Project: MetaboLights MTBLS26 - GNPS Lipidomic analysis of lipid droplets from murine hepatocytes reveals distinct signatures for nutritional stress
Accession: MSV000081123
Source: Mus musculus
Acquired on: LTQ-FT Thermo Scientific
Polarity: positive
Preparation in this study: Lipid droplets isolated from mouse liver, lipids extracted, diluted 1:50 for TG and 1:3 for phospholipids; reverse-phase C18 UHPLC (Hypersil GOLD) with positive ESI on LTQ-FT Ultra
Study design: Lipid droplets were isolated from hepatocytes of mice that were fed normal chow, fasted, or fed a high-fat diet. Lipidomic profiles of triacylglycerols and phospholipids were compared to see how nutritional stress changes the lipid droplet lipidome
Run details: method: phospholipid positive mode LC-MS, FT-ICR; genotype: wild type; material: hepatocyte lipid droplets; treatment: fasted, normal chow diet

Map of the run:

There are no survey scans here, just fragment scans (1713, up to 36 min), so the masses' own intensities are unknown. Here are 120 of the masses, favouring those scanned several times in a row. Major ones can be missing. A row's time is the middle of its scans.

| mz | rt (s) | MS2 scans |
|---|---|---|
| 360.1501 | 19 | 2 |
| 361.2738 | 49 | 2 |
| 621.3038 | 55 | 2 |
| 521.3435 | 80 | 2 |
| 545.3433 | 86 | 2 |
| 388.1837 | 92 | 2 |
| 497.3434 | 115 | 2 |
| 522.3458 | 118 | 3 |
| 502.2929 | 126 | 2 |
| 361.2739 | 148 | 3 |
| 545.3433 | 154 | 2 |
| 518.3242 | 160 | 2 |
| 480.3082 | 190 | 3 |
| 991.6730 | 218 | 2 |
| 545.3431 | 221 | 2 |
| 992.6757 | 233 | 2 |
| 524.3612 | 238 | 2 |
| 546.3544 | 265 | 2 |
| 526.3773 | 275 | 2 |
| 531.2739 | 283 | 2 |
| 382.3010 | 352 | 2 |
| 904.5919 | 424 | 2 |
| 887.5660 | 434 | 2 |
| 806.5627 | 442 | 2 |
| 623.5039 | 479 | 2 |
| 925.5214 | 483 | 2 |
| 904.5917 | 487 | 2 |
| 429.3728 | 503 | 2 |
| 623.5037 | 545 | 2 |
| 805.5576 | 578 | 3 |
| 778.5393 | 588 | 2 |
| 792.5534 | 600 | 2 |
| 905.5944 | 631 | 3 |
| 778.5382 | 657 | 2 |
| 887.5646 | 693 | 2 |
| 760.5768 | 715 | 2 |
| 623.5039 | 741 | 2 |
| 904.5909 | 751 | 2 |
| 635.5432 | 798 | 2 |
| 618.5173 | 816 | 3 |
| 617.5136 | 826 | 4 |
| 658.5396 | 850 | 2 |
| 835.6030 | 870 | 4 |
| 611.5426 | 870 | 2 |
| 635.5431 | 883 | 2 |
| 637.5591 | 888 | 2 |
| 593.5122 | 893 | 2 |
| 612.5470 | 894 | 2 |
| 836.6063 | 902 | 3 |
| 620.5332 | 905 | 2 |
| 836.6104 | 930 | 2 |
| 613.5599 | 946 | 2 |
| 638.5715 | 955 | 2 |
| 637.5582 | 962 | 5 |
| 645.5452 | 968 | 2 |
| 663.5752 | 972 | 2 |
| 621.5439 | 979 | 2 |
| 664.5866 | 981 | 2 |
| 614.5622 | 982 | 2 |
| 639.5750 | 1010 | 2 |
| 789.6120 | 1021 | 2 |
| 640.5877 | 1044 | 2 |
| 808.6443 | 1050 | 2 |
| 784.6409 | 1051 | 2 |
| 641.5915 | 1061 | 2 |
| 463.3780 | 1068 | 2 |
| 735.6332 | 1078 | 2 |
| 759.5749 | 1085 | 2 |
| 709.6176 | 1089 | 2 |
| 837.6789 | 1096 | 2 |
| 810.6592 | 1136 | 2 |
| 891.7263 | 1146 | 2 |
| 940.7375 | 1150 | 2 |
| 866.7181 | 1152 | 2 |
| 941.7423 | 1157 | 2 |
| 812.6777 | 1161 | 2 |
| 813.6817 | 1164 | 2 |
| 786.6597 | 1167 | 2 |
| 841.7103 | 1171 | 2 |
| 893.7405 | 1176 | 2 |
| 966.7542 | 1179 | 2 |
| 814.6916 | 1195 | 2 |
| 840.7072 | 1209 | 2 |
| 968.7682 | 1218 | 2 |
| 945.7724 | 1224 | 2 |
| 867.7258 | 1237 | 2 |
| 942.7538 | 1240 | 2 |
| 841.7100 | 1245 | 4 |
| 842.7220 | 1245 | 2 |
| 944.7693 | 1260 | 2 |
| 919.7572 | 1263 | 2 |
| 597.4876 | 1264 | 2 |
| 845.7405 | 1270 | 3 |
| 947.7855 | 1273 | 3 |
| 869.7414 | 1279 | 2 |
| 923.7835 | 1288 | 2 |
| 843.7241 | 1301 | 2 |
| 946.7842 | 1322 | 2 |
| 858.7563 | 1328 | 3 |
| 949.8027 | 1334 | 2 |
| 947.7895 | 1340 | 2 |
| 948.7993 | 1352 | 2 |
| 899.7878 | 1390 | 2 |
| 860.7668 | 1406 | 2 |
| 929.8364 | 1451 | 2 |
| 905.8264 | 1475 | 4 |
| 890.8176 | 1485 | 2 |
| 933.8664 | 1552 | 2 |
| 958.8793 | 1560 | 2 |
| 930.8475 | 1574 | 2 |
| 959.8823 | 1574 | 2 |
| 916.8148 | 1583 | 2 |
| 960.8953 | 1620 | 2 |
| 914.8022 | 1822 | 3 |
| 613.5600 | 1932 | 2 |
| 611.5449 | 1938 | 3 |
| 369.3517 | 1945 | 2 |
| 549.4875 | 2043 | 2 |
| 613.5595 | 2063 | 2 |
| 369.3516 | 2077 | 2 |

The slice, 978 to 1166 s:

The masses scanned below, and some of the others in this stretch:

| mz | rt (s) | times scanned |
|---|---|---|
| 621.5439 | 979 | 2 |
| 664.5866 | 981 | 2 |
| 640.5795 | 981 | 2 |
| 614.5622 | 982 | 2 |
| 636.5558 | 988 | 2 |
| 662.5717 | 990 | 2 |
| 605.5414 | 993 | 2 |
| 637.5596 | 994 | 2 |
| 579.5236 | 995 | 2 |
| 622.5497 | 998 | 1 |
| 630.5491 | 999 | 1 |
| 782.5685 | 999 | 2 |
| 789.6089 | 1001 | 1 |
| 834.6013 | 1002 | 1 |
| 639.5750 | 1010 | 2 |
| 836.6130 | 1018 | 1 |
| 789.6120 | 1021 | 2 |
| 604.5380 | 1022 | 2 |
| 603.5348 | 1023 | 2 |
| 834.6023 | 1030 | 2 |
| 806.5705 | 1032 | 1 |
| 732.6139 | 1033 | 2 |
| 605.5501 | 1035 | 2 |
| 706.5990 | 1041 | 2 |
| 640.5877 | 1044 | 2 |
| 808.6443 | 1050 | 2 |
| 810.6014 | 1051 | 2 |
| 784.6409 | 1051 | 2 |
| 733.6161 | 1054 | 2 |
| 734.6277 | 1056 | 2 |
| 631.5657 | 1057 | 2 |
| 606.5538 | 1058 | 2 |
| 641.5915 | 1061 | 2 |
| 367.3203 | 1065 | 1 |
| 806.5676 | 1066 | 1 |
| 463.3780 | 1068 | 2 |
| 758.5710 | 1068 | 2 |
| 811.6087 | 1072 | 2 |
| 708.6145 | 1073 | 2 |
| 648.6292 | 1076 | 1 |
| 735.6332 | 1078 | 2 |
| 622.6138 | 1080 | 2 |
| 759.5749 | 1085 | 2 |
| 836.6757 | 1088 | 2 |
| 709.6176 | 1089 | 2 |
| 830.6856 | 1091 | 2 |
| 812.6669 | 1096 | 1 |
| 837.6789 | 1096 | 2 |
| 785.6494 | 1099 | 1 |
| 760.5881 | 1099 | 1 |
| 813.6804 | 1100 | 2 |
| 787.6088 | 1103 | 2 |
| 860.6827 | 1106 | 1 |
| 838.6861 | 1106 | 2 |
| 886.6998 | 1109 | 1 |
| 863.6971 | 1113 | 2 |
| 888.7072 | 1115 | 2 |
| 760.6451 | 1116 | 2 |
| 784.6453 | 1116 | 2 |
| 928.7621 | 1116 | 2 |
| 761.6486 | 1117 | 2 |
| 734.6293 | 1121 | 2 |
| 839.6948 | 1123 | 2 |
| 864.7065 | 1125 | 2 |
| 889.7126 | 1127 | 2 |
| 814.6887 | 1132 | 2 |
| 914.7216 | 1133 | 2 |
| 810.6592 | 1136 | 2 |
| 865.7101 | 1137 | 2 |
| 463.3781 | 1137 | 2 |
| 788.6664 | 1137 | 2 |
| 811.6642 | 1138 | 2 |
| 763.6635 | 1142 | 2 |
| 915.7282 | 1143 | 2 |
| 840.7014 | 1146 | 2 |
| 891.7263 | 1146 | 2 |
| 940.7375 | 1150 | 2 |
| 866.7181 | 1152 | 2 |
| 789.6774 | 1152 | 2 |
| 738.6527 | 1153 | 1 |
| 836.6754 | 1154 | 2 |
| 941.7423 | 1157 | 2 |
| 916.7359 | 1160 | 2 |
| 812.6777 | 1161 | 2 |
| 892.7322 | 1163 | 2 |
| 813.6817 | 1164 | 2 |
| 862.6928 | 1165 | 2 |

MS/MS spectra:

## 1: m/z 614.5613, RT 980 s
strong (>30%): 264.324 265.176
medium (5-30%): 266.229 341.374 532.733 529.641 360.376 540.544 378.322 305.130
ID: Ion formula probably C37H74NO5+. The selected precursor is its M+2 isotope peak.

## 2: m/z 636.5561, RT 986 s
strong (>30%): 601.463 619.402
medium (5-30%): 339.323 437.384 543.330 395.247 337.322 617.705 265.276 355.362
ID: Ion formula probably C39H74NO5+. A better scan would help confirm this. Much of the strong signal is not assigned to this ion.

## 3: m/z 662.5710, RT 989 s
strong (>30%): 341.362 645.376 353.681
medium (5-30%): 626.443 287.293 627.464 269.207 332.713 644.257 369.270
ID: Ion formula probably C41H76NO5+. A better scan would help confirm this. Much of the strong signal is not assigned to this ion.

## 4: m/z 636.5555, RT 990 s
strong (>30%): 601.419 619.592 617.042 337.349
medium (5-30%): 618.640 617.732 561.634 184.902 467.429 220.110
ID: Ion formula probably C39H74NO5+. A better scan would help confirm this. Much of the strong signal is not assigned to this ion.

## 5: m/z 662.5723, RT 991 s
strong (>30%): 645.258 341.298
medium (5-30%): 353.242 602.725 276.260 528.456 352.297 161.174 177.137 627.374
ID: Ion formula probably C41H76NO5+. Much of the strong signal is not assigned to this ion.

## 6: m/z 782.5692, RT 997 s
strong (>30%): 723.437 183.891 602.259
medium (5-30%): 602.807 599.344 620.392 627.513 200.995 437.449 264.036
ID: Ion formula probably C44H81NO8P+. Much of the strong signal is not assigned to this ion.

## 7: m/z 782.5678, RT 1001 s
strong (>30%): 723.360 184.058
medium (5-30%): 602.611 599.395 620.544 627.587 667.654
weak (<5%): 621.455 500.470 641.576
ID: Ion formula probably C44H81NO8P+. Much of the strong signal is not assigned to this ion.

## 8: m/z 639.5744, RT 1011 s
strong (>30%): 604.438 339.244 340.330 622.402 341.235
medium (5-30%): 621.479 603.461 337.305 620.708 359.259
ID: Ion formula probably C39H76NO5+. The selected precursor is its M+1 isotope peak.

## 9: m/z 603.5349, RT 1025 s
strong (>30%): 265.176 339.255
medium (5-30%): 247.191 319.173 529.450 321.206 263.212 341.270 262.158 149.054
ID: Ion formula probably C39H71O4+. Much of the strong signal is not assigned to this ion.

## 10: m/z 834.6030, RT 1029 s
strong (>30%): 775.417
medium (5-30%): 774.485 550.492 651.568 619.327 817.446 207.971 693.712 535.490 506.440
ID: Ion formula probably C48H85NO8P+. Much of the strong signal is not assigned to this ion.

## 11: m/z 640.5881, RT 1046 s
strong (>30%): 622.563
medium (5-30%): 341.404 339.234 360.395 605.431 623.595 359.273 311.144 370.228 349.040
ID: Ion formula probably C39H78NO5+. A better scan would help confirm this. Much of the strong signal is not assigned to this ion.

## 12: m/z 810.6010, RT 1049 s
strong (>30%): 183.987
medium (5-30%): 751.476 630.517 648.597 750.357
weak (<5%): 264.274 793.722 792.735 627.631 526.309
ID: Ion formula probably C46H85NO8P+.

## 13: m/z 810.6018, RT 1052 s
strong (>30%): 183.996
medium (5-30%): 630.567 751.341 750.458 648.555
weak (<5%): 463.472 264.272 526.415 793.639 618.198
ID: A weak lead: PC 38:4, C46H84NO8P, [M+H]+. A better scan would help confirm this.
Annotated peaks: 648.555 C40H74NO5+

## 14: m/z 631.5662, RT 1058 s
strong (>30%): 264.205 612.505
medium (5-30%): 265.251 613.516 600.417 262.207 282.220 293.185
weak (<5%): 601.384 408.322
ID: Ion formula probably C41H75O4+. Much of the strong signal is not assigned to this ion.

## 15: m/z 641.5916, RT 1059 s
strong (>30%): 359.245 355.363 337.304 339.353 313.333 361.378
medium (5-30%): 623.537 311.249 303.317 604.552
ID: Ion formula probably C39H78NO5+. The selected precursor is its M+1 isotope peak.

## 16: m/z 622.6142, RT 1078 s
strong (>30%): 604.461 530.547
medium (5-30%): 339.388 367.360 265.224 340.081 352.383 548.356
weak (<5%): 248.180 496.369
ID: Ion formula probably C40H80NO3+. A better scan would help confirm this. Much of the strong signal is not assigned to this ion.

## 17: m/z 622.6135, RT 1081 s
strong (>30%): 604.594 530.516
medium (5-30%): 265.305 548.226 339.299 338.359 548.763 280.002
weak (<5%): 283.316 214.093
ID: Ion formula probably C40H80NO3+.

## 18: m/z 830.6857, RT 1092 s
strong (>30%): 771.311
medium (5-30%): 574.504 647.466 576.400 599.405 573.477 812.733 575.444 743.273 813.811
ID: Ion formula probably C51H92NO7+. This ion alone may not settle the call. Much of the strong signal is not assigned to this ion.

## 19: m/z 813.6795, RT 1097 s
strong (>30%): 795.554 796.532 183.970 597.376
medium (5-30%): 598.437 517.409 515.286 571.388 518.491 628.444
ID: Ion formula probably C51H90NO6+. The selected precursor is its M+1 isotope peak.

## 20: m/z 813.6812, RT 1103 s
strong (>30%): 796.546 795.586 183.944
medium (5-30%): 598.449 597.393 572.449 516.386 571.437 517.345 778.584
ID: Ion formula probably C51H90NO6+. The selected precursor is its M+1 isotope peak.

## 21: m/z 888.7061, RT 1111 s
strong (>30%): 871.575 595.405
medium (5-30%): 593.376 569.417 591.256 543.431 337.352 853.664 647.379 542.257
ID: Ion formula probably C57H94NO6+. A better scan would help confirm this. Much of the strong signal is not assigned to this ion.

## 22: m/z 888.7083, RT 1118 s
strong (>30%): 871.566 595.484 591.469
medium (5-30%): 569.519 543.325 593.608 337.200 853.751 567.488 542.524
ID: Ion formula probably C57H94NO6+. A better scan would help confirm this.
Annotated peaks: 595.484 C43H63O+; 569.519 C35H69O5+; 567.488 C42H63+; 337.200 C19H29O5+

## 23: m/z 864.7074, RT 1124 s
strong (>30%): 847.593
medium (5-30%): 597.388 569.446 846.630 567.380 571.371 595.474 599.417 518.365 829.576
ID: Ion formula probably C55H94NO6+. Much of the strong signal is not assigned to this ion.

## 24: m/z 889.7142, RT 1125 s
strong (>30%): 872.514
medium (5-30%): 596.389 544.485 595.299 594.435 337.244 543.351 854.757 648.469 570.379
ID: Ion formula probably C57H94NO6+. The selected precursor is its M+1 isotope peak.

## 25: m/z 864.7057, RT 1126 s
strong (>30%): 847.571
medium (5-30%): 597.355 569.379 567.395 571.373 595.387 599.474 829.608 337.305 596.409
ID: Ion formula probably C55H94NO6+. A better scan would help confirm this. Much of the strong signal is not assigned to this ion.

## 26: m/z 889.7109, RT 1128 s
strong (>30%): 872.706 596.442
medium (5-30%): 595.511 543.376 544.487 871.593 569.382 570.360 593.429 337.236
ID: Ion formula probably C57H94NO6+. The selected precursor is its M+1 isotope peak.

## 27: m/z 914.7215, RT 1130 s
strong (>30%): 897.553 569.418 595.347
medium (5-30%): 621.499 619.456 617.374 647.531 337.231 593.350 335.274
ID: Ion formula probably C59H96NO6+. A better scan would help confirm this. Much of the strong signal is not assigned to this ion.

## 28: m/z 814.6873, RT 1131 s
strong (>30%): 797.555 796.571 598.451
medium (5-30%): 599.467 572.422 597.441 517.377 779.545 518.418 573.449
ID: Ion formula probably C51H92NO6+. A better scan would help confirm this. Much of the strong signal is not assigned to this ion.

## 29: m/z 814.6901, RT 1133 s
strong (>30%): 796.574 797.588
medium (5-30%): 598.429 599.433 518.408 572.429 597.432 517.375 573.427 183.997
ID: Ion formula probably C51H92NO6+. Much of the strong signal is not assigned to this ion.

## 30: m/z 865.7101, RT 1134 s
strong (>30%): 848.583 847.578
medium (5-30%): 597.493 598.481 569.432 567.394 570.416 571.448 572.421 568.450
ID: Ion formula probably C55H94NO6+. The selected precursor is its M+1 isotope peak.

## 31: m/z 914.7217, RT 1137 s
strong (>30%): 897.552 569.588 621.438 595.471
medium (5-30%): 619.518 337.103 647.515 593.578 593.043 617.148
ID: Ion formula probably C59H96NO6+.
Annotated peaks: 595.471 C39H63O4+; 569.588 C37H77O3+

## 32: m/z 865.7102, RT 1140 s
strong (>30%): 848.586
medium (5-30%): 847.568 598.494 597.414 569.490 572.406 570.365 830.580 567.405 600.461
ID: Ion formula probably C55H94NO6+. The selected precursor is its M+1 isotope peak.

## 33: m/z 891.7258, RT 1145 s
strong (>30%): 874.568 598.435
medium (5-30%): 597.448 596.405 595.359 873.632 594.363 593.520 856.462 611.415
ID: Ion formula probably C57H96NO6+. The selected precursor is its M+1 isotope peak.

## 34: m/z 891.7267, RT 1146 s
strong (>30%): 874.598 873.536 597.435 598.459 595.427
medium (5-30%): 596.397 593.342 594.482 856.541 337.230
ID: Ion formula probably C57H96NO6+. The selected precursor is its M+1 isotope peak.

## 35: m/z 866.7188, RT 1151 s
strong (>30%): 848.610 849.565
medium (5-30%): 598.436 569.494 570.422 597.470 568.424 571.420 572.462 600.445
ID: Ion formula probably C55H96NO6+. A better scan would help confirm this. Much of the strong signal is not assigned to this ion.

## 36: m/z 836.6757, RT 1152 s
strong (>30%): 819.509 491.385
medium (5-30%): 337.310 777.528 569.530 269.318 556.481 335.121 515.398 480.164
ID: Ion formula probably C53H90NO6+. A better scan would help confirm this. Much of the strong signal is not assigned to this ion.

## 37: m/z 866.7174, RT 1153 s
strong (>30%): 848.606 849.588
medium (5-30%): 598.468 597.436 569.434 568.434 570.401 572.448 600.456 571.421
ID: Ion formula probably C55H96NO6+. A better scan would help confirm this. Much of the strong signal is not assigned to this ion.

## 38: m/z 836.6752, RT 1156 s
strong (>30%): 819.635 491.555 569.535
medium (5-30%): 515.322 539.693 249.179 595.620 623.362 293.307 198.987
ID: Ion formula probably C53H90NO6+. A better scan would help confirm this.

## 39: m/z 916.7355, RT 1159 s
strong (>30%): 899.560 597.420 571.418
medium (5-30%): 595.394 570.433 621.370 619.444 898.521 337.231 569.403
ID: Ion formula probably C59H98NO6+. A better scan would help confirm this. Much of the strong signal is not assigned to this ion.

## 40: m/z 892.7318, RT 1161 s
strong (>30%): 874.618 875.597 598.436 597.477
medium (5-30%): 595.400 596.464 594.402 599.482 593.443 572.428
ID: Ion formula probably C57H98NO6+. A better scan would help confirm this. Much of the strong signal is not assigned to this ion.

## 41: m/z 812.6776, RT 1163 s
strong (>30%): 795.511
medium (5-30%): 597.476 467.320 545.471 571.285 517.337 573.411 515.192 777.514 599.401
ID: Ion formula probably C51H90NO6+. Much of the strong signal is not assigned to this ion.

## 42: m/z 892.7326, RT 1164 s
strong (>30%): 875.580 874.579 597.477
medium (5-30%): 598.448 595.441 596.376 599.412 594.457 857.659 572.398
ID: Ion formula probably C57H98NO6+. A better scan would help confirm this. Much of the strong signal is not assigned to this ion.

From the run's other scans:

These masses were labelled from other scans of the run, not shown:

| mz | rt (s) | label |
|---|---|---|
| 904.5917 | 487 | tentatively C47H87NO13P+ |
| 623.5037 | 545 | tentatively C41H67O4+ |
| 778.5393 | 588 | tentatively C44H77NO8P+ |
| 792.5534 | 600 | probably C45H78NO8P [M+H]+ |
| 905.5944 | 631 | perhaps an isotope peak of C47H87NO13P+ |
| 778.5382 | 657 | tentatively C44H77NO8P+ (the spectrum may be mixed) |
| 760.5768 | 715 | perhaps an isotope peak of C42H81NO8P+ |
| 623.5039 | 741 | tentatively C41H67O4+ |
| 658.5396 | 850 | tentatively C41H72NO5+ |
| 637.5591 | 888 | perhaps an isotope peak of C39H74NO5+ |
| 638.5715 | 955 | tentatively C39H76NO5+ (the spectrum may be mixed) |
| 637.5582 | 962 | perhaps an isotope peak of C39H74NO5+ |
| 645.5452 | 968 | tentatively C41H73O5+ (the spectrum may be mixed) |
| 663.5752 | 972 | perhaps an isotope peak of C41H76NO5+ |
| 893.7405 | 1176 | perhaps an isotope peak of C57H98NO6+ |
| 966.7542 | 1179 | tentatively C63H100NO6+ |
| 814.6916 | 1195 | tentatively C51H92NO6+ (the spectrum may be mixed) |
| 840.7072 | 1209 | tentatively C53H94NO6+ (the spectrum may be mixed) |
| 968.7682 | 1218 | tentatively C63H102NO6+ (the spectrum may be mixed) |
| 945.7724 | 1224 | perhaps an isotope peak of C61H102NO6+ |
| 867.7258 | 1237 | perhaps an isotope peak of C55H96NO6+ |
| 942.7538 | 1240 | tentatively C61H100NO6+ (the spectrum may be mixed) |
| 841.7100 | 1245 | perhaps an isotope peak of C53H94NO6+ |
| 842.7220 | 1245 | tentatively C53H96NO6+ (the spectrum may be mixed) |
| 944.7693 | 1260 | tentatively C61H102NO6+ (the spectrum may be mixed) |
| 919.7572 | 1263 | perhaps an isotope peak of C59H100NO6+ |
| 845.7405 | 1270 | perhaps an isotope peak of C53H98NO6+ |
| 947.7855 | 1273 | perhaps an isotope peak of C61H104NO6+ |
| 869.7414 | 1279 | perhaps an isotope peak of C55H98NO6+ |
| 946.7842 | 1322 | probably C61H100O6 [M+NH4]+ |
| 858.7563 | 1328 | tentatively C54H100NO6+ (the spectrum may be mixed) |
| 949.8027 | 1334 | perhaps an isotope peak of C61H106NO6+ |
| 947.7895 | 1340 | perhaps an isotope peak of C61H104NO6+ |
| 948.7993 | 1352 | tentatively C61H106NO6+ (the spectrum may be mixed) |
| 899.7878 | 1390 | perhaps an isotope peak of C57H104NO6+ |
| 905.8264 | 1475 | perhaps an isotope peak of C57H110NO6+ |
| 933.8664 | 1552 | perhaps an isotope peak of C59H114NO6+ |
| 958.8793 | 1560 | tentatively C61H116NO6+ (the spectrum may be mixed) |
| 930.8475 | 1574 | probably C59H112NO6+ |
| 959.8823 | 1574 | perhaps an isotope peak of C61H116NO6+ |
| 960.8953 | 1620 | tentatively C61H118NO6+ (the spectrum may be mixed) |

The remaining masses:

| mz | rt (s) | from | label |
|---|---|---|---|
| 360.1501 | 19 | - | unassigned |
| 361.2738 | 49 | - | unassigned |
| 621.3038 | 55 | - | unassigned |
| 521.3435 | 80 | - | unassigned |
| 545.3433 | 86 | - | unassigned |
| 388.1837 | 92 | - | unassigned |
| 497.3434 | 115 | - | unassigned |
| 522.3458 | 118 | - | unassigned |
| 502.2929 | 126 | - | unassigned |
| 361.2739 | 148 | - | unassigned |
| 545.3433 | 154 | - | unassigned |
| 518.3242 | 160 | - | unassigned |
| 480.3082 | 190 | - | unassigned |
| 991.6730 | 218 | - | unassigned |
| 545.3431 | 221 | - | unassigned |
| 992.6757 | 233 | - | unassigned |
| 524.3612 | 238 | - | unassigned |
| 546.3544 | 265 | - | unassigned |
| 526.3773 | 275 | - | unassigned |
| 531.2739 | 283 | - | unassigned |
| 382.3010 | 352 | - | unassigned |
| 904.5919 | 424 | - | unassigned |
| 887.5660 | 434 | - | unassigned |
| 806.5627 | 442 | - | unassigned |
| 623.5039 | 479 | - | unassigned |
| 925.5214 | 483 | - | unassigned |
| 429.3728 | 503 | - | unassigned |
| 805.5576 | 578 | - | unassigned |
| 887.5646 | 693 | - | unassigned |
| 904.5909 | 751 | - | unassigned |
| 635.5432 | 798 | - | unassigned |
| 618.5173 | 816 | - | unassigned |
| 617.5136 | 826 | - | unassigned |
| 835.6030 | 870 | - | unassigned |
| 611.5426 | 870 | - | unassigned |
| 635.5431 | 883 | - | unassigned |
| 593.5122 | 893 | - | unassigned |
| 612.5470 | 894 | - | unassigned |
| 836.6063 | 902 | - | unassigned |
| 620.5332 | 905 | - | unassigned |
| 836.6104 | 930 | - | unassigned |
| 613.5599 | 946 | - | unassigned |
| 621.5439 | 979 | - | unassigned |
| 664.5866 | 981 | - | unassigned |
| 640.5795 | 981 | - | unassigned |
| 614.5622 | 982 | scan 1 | perhaps an isotope peak of C37H74NO5+ |
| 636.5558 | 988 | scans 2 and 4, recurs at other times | tentatively C39H74NO5+ (the spectrum may be mixed) (perhaps background, or a peak's tail) |
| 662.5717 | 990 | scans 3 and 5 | tentatively C41H76NO5+ (the spectrum may be mixed) |
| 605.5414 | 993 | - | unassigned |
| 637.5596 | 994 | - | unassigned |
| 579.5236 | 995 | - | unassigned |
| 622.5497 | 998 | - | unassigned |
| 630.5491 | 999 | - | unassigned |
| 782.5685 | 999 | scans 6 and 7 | tentatively C44H81NO8P+ (the spectrum may be mixed) |
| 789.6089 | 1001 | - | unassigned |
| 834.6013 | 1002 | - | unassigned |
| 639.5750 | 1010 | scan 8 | perhaps an isotope peak of C39H76NO5+ |
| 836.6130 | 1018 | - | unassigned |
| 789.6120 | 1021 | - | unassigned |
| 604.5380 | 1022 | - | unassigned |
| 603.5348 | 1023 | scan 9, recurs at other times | tentatively C39H71O4+ (the spectrum may be mixed) (perhaps background, or a peak's tail) |
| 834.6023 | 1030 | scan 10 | tentatively C48H85NO8P+ (the spectrum may be mixed) |
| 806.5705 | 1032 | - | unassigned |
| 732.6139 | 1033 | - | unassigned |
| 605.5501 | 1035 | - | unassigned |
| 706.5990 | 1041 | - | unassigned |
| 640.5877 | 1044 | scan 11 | tentatively C39H78NO5+ (the spectrum may be mixed) |
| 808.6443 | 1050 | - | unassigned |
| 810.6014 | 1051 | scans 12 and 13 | tentatively PC 38:4, C46H84NO8P [M+H]+ |
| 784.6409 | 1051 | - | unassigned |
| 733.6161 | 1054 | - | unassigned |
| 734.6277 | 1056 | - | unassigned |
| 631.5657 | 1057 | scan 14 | tentatively C41H75O4+ (the spectrum may be mixed) |
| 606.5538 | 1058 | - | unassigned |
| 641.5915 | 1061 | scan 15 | perhaps an isotope peak of C39H78NO5+ |
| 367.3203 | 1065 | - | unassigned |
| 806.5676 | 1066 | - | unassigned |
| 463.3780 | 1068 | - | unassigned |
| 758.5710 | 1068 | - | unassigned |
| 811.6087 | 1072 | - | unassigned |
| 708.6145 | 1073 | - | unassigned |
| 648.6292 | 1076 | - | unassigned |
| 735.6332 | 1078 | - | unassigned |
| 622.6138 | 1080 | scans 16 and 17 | tentatively C40H80NO3+ (the spectrum may be mixed) |
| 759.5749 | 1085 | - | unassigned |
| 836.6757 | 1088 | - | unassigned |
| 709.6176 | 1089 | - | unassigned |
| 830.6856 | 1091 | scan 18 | tentatively C51H92NO7+ (the spectrum may be mixed) |
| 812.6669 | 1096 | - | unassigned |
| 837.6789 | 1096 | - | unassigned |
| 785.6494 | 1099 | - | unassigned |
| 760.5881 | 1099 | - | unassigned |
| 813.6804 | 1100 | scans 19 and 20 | perhaps an isotope peak of C51H90NO6+ |
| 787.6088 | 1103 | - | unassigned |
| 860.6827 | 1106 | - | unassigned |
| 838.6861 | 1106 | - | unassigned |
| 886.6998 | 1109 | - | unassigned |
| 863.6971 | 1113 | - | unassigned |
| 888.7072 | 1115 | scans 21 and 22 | tentatively C57H94NO6+ (the spectrum may be mixed) |
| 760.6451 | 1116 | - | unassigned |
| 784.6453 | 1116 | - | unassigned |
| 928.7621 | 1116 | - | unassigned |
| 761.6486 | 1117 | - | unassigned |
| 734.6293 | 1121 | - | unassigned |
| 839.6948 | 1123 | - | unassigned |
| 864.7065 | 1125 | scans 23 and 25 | tentatively C55H94NO6+ (the spectrum may be mixed) |
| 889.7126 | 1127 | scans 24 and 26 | perhaps an isotope peak of C57H94NO6+ |
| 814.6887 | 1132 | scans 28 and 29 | tentatively C51H92NO6+ (the spectrum may be mixed) |
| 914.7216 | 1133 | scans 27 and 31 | tentatively C59H96NO6+ (the spectrum may be mixed) |
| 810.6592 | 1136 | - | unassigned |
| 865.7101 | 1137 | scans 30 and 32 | perhaps an isotope peak of C55H94NO6+ |
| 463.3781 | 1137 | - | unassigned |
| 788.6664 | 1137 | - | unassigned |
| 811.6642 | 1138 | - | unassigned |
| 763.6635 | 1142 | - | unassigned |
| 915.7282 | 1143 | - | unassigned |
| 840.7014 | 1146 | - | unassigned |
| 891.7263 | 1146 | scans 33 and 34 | perhaps an isotope peak of C57H96NO6+ |
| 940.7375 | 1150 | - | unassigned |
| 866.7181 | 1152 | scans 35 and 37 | tentatively C55H96NO6+ (the spectrum may be mixed) |
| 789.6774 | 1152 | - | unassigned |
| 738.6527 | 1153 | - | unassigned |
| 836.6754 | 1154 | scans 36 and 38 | tentatively C53H90NO6+ (the spectrum may be mixed) |
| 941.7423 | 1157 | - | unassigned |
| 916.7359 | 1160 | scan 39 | tentatively C59H98NO6+ (the spectrum may be mixed) |
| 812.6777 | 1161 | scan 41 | tentatively C51H90NO6+ (the spectrum may be mixed) |
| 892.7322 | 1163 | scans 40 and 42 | tentatively C57H98NO6+ (the spectrum may be mixed) |
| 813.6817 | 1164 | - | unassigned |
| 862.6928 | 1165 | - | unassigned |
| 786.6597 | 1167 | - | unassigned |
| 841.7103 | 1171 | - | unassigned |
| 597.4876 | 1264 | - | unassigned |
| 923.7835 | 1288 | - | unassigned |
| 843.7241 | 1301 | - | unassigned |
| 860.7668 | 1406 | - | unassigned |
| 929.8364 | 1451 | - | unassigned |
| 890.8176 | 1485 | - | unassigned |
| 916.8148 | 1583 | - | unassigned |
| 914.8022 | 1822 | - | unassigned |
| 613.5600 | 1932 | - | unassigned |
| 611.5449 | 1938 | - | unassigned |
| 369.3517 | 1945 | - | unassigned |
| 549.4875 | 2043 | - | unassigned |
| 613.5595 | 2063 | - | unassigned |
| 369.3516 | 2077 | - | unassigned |